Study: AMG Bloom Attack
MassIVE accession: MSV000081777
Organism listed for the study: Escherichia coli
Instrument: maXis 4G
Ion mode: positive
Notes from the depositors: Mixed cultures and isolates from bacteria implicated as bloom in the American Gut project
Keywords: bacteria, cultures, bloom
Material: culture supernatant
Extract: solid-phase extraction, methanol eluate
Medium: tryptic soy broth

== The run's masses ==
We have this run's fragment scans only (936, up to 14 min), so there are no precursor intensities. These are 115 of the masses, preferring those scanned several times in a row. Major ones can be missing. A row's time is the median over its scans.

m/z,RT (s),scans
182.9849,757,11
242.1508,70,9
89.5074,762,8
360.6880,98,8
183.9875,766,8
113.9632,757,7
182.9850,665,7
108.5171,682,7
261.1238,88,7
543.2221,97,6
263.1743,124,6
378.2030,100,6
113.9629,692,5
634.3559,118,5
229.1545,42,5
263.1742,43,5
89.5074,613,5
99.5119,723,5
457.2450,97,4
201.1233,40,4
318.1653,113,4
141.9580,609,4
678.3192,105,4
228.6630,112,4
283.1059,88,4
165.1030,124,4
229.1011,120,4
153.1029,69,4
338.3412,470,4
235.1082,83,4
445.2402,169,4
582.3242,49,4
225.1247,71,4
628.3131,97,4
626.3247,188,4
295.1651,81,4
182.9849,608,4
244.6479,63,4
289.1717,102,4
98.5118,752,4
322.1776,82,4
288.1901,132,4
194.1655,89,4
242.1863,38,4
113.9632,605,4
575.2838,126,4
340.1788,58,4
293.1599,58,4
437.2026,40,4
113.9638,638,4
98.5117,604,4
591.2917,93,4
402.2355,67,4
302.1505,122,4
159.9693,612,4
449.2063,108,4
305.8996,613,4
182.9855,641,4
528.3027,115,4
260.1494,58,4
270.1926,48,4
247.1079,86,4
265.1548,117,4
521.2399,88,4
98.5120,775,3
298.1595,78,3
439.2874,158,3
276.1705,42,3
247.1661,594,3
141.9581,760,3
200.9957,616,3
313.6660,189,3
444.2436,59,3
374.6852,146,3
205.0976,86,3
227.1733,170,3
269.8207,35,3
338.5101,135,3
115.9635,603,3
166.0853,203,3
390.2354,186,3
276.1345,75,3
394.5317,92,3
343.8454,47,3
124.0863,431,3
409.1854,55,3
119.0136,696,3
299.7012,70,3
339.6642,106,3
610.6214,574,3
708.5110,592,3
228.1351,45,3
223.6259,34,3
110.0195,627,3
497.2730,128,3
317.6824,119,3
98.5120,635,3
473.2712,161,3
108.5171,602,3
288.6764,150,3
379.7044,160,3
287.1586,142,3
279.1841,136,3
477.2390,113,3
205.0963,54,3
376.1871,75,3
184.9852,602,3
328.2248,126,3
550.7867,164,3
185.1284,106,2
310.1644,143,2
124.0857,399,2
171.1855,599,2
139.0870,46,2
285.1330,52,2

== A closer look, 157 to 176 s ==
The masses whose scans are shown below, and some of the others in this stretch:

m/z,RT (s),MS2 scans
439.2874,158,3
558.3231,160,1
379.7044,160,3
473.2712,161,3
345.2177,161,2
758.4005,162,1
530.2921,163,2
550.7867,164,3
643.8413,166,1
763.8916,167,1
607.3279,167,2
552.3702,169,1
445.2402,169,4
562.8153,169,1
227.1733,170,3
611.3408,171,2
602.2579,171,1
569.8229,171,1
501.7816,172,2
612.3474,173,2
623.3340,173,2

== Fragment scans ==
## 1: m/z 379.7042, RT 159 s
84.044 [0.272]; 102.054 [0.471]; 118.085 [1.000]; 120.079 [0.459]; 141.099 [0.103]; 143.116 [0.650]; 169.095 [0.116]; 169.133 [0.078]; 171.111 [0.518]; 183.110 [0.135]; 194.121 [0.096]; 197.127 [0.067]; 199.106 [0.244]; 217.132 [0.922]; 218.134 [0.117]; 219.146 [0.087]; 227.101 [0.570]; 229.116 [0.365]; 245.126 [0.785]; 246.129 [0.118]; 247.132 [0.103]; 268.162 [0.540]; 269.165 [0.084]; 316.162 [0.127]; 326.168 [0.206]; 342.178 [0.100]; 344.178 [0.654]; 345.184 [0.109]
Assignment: By mass alone: 118.085 C5H12NO2+, 102.054 C4H8NO2+. Formula: undetermined. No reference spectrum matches.

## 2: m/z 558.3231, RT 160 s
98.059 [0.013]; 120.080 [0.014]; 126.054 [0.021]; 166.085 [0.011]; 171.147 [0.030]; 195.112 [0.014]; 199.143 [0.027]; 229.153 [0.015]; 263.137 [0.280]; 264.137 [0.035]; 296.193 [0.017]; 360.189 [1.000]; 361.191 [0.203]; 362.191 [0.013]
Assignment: Likely CC(C)C(N)C(=O)NC(C(=O)N1CCCC1C(=O)N1CCCC1C(=O)NC(Cc1ccccc1)C(=O)O)C(C)C or a close isomer (C29H43N5O6, [M+H]+). Estimated probability 0.78. Class: Polypeptides.

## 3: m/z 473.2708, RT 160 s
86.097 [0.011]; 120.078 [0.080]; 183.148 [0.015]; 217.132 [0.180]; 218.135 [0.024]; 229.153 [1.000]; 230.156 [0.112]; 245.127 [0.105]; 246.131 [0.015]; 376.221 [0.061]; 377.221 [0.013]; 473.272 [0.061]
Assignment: C25H37N4O5+; most likely C25H36N4O5 as [M+H]+. No structure assigned. This scan alone may not settle the call. Estimated probability 0.80.
Structure candidates for C25H36N4O5 [M+H]+, most likely first: CCC(C)C(NC(=O)C1CCCN1C(=O)C(Cc1ccccc1)NC(=O)C1CCCN1)C(=O)O (in silico), p=14%; not listed, p=86%
Annotated peaks: 217.132: C13H17N2O+; 229.153: C11H21N2O3+; 245.127: C14H17N2O2+; 376.221: C20H30N3O4+; 473.272: precursor

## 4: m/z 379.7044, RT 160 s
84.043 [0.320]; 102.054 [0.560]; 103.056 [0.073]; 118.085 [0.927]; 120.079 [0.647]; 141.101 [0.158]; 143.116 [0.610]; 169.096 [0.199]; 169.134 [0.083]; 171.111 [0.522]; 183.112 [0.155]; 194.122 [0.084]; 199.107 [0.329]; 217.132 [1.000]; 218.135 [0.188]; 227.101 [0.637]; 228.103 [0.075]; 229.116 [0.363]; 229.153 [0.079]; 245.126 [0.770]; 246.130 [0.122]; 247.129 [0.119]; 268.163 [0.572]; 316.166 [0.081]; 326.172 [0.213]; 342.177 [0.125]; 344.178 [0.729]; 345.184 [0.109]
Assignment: By mass alone: 118.085 C5H12NO2+, 102.054 C4H8NO2+. Formula: undetermined. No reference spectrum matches.

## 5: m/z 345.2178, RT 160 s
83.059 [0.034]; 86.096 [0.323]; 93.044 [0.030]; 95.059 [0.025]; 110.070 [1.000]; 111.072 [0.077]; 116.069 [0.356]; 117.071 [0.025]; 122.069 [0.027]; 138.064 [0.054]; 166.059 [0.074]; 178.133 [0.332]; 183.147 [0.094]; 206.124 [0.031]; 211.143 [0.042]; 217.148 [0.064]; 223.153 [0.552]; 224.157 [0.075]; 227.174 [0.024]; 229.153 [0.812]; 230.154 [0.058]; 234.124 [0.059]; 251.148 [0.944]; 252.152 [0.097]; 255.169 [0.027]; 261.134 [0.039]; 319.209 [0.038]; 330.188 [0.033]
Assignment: Probably not a sample metabolite as such: magnesium adduct ion, MgC13H34N2O5Na+. Estimated probability 0.51.

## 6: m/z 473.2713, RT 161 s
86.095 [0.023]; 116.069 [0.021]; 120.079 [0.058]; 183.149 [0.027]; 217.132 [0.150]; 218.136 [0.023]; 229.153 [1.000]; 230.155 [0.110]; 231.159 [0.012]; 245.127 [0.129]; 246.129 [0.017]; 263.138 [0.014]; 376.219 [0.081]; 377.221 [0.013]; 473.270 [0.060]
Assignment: C25H37N4O5+; most likely C25H36N4O5 as [M+H]+. No structure assigned. Estimated probability 0.83. Class: Polypeptides. This scan alone may not settle the call.
Structure candidates for C25H36N4O5 [M+H]+, most likely first: CCC(C)C(NC(=O)C1CCCN1C(=O)C(Cc1ccccc1)NC(=O)C1CCCN1)C(=O)O (in silico), p=15%; CC(C)CC(NC(=O)C1CCCN1C(=O)C(Cc1ccccc1)NC(=O)C1CCCN1)C(=O)O (in silico), p=3%; not listed, p=82%
Annotated peaks: 120.079: C8H10N+; 217.132: C13H17N2O+; 229.153: C11H21N2O3+; 245.127: C14H17N2O2+; 376.219: C20H30N3O4+; 473.270: precursor

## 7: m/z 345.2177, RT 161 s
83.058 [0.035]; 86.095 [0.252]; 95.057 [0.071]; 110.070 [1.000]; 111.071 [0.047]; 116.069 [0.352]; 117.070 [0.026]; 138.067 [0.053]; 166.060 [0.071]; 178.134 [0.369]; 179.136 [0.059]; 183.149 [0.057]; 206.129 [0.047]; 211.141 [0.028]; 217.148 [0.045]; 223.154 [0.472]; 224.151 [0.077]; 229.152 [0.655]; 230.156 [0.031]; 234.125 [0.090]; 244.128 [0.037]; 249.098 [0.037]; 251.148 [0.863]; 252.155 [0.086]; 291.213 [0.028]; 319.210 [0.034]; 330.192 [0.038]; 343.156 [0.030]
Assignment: Probably not a sample metabolite as such: magnesium adduct ion, MgC13H34N2O5Na+. Estimated probability 0.51.

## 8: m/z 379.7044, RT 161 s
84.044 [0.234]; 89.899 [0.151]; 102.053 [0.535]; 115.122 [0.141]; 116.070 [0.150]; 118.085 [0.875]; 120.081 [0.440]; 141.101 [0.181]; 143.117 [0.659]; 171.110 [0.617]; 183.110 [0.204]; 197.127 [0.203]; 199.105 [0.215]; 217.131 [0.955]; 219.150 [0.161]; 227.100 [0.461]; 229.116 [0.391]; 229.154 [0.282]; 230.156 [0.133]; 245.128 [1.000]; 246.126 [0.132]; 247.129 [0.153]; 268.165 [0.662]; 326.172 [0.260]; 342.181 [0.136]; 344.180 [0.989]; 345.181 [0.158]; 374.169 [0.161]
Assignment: By mass alone: 118.085 C5H12NO2+, 116.070 C5H10NO2+, 115.122 C6H15N2+, 84.044 C4H6NO+. Often a marker: 84.044 (glutamate or glutamine fragment); isomers are possible. Formula: undetermined. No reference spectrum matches.

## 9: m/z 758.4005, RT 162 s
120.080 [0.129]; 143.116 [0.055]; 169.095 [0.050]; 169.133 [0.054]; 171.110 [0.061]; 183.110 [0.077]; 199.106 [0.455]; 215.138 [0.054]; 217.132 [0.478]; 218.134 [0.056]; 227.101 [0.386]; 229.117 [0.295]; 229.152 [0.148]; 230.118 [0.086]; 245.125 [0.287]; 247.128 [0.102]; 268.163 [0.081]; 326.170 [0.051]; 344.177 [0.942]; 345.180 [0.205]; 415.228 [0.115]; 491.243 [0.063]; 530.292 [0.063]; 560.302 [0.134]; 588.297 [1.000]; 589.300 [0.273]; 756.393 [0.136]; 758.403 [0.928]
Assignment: C37H56N7O10+; most likely C37H55N7O10 as [M+H]+. No structure assigned. Estimated probability 0.85. Class: Carboxylic acids and derivatives.
Structure candidates for C37H55N7O10 [M+H]+, most likely first: CC(NC(=O)C(N)C(C)C)C(=O)N1CCCC1C(=O)NC(Cc1ccccc1)C(=O)N1CCCC1C(=O)NC(CCC(=O)O)C(=O)NC(C(=O)O)C(C)C (in silico), p=22%; not listed, p=78%
Annotated peaks: 120.080: C8H10N+; 169.133: C9H17N2O+; 183.110: C4H15N4O4+; 215.138: C10H19N2O3+; 245.125: C9H17N4O4+; 758.403: precursor

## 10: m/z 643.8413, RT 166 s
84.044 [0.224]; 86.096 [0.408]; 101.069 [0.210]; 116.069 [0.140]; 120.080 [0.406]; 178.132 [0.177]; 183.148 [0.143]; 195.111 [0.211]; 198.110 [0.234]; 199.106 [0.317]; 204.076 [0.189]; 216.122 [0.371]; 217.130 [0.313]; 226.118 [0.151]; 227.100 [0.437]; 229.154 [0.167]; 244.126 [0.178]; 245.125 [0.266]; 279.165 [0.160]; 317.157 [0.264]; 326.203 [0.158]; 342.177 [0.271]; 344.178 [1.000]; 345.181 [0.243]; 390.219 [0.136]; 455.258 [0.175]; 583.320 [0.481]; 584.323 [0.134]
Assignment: By mass alone: 116.069 C5H10NO2+, 86.096 C5H12N+. Often a marker: 86.096 (leucine or isoleucine immonium); isomers are possible. Formula: undetermined. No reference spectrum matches.

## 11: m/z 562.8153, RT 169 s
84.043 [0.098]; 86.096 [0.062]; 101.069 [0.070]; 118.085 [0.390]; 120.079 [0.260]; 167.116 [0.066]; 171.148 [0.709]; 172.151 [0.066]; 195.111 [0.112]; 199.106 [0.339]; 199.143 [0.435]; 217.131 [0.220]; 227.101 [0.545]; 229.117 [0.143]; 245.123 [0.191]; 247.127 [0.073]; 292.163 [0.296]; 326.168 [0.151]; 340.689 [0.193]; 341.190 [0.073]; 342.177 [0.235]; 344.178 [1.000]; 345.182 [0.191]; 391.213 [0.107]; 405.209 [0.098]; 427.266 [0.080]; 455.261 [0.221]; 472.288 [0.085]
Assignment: By mass alone: 118.085 C5H12NO2+, 101.069 C4H9N2O+, 86.096 C5H12N+. Formula: undetermined. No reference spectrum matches.

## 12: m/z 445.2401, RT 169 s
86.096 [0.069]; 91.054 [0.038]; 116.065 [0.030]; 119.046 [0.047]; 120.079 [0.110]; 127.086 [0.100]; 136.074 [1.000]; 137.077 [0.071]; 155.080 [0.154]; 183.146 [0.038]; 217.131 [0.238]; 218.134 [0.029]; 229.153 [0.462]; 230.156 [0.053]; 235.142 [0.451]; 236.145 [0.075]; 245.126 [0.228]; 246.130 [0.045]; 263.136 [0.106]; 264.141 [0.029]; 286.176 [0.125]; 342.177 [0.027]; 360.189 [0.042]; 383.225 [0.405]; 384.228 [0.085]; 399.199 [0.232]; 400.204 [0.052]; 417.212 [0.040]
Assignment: Losses from the precursor: C2H6O to 399.199. By mass alone: 86.096 C5H12N+. Formula: undetermined. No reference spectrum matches.

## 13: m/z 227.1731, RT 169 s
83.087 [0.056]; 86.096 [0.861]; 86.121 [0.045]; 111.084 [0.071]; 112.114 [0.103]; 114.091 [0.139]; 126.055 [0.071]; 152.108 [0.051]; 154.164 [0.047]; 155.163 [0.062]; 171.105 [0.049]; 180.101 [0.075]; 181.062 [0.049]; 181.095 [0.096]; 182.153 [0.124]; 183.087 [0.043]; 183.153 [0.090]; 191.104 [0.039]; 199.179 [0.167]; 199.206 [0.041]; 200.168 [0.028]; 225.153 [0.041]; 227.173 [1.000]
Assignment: C12H23N2O2+; most likely C12H22N2O2 as [M+H]+. No structure assigned. Estimated probability 0.91. Class: Carboxylic acids and derivatives. This scan alone may not settle the call.
Structure candidates for C12H22N2O2 [M+H]+, most likely first: Cyclo(L-leucyl-leucyl), CC(C)CC1NC(=O)C(CC(C)C)NC1=O, p=46%; Cyclo-(Leu-Ile), CCC(C)C1N=C(O)C(CC(C)C)N=C1O, p=4%; not listed, p=50%
Annotated peaks: 86.096: C5H12N+; 114.091: C6H12NO+; 126.055: C6H8NO2+; 182.153: C11H20NO+; 199.179: C11H23N2O+; 227.173: precursor

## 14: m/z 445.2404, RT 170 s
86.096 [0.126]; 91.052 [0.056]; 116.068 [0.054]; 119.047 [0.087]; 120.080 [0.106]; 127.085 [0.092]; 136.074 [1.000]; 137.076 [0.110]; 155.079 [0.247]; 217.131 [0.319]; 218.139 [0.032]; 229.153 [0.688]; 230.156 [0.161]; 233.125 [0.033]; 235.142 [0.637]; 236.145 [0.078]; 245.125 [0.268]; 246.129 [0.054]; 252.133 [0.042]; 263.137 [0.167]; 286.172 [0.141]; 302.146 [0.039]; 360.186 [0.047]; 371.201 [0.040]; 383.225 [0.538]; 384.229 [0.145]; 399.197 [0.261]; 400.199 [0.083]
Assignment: Losses from the precursor: C2H6O to 399.197. By mass alone: 86.096 C5H12N+. Formula: undetermined. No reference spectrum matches.

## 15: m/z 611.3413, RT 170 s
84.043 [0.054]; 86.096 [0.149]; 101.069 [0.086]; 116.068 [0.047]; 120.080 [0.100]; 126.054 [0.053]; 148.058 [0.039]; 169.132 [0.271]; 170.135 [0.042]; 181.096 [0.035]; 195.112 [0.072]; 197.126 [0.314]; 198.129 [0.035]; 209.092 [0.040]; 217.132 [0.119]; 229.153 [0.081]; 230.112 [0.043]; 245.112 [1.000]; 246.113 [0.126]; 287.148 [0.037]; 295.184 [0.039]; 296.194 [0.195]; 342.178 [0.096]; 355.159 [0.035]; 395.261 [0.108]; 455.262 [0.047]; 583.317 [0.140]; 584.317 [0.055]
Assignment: By mass alone: 101.069 C4H9N2O+, 86.096 C5H12N+. Formula: undetermined. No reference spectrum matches.

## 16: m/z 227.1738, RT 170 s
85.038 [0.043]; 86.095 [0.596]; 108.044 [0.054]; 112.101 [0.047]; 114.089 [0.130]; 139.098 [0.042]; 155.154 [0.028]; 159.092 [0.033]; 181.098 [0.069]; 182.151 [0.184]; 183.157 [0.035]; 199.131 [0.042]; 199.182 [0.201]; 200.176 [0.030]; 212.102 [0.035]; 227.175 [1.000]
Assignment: C12H23N2O2+; most likely C12H22N2O2 as [M+H]+. No structure assigned. Estimated probability 0.91. Class: Carboxylic acids and derivatives. This scan alone may not settle the call.
Structure candidates for C12H22N2O2 [M+H]+, most likely first: Cyclo(L-leucyl-leucyl), CC(C)CC1NC(=O)C(CC(C)C)NC1=O, p=30%; Cyclo-(Leu-Ile), CCC(C)C1N=C(O)C(CC(C)C)N=C1O, p=9%; cyclo(L-isoleucyl-isoleucyl), CCC(C)C1NC(=O)C(C(C)CC)NC1=O, p=5%; not listed, p=56%
Annotated peaks: 85.038: C3H5N2O+; 86.095: C5H12N+; 108.044: C6H6NO+; 155.154: C9H19N2+; 199.182: C11H23N2O+; 227.175: precursor

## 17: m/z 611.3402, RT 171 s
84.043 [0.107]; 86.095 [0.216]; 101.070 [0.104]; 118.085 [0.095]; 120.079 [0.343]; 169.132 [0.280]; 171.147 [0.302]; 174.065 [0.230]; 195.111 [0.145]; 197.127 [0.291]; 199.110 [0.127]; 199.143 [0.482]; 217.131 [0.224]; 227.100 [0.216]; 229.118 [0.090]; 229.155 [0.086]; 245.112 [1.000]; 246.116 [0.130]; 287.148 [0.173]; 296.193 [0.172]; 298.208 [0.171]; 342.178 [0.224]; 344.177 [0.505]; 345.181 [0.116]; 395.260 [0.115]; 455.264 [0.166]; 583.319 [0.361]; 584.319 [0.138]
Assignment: By mass alone: 118.085 C5H12NO2+, 101.070 C4H9N2O+, 86.095 C5H12N+. Often a marker: 86.095 (leucine or isoleucine immonium); isomers are possible. Formula: undetermined. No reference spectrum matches.

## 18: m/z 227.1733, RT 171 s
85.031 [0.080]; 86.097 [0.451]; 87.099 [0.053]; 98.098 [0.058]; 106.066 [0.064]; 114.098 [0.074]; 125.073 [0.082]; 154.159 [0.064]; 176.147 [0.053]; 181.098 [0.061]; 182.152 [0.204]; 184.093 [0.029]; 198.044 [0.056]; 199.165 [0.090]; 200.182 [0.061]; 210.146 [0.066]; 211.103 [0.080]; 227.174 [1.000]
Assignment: Composition C12H23N2O2+; not identified further. This scan alone may not settle the call.

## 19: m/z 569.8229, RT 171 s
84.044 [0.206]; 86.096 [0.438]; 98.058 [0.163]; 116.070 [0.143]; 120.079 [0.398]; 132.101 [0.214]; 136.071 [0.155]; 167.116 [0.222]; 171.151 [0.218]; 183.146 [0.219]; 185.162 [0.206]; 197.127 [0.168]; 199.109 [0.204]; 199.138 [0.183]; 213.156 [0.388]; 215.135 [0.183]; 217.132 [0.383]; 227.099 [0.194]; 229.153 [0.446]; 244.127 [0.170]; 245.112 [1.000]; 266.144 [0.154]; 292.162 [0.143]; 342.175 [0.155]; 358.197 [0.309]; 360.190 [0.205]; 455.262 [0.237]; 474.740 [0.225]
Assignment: By mass alone: 116.070 C5H10NO2+, 86.096 C5H12N+. Often a marker: 86.096 (leucine or isoleucine immonium); isomers are possible. Formula: undetermined. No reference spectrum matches.

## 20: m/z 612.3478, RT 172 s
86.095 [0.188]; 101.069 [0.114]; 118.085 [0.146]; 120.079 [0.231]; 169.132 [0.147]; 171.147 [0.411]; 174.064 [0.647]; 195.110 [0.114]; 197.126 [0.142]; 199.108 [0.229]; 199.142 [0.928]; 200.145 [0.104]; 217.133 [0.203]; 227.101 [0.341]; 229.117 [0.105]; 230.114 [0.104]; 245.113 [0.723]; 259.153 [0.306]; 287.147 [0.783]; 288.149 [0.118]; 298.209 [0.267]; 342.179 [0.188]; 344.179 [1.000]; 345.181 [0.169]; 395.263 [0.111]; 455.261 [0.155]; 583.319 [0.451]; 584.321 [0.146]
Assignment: By mass alone: 118.085 C5H12NO2+, 101.069 C4H9N2O+, 86.095 C5H12N+. Often a marker: 86.095 (leucine or isoleucine immonium); isomers are possible. Formula: undetermined. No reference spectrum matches.

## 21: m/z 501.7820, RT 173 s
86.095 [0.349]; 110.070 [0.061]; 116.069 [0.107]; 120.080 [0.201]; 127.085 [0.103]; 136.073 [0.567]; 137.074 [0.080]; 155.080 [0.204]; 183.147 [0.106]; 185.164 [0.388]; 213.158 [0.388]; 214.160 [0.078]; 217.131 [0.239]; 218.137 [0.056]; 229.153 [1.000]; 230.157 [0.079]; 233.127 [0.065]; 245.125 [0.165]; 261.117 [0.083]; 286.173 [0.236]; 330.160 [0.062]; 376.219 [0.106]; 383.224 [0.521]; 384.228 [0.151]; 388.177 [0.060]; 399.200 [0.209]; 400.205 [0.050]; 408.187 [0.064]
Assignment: By mass alone: 116.069 C5H10NO2+, 86.095 C5H12N+. Often a marker: 86.095 (leucine or isoleucine immonium); isomers are possible. Formula: undetermined. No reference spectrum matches.

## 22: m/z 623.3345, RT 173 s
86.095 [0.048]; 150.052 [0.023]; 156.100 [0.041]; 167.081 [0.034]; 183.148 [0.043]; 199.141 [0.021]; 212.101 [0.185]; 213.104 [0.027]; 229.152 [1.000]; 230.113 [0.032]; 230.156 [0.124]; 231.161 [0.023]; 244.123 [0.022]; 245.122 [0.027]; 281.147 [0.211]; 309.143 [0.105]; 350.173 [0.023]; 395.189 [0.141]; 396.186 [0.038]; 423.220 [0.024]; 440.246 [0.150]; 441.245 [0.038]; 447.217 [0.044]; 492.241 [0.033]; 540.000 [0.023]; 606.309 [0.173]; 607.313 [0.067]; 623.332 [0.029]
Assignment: C29H47N6O9+; most likely C29H46N6O9 as [M+H]+. No structure assigned. Estimated probability 0.79.
Annotated peaks: 86.095: C5H12N+; 183.148: C10H19N2O+; 212.101: C9H14N3O3+; 606.309: C29H44N5O9+; 623.332: precursor

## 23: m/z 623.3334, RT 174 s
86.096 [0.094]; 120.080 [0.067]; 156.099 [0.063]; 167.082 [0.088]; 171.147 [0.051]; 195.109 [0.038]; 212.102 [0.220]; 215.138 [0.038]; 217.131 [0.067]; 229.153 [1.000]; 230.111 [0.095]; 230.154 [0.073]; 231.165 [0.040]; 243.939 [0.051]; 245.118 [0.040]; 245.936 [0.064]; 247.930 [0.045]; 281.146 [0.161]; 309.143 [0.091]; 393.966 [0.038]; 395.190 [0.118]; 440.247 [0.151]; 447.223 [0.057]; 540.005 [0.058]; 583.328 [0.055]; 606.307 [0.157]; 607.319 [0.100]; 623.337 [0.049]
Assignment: C29H47N6O9+; most likely C29H46N6O9 as [M+H]+. No structure assigned. Estimated probability 0.77.
Annotated peaks: 86.096: C5H12N+; 120.080: C8H10N+; 167.082: C8H11N2O2+; 212.102: C9H14N3O3+; 583.328: C28H47N4O9+; 606.307: C29H44N5O9+; 623.337: precursor

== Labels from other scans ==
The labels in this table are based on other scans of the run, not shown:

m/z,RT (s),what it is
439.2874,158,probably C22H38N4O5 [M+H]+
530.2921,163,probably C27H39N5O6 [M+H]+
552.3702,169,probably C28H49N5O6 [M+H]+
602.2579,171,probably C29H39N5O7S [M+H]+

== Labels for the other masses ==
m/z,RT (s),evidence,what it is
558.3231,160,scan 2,"likely CC(C)C(N)C(=O)NC(C(=O)N1CCCC1C(=O)N1CCCC1C(=O)NC(Cc1ccccc1)C(=O)O)C(C)C or an isomer, C29H43N5O6 [M+H]+"
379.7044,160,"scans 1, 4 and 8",unknown
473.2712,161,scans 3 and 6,probably C25H36N4O5 [M+H]+
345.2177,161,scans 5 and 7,probably a magnesium adduct ion
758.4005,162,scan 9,probably C37H55N7O10 [M+H]+
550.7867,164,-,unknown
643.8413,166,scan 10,unknown
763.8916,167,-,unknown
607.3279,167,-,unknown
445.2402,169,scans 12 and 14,unknown
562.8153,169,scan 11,unknown
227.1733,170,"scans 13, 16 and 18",probably C12H22N2O2 [M+H]+
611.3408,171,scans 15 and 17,unknown
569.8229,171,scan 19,unknown
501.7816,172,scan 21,unknown
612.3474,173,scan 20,unknown
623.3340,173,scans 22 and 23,probably C29H46N6O9 [M+H]+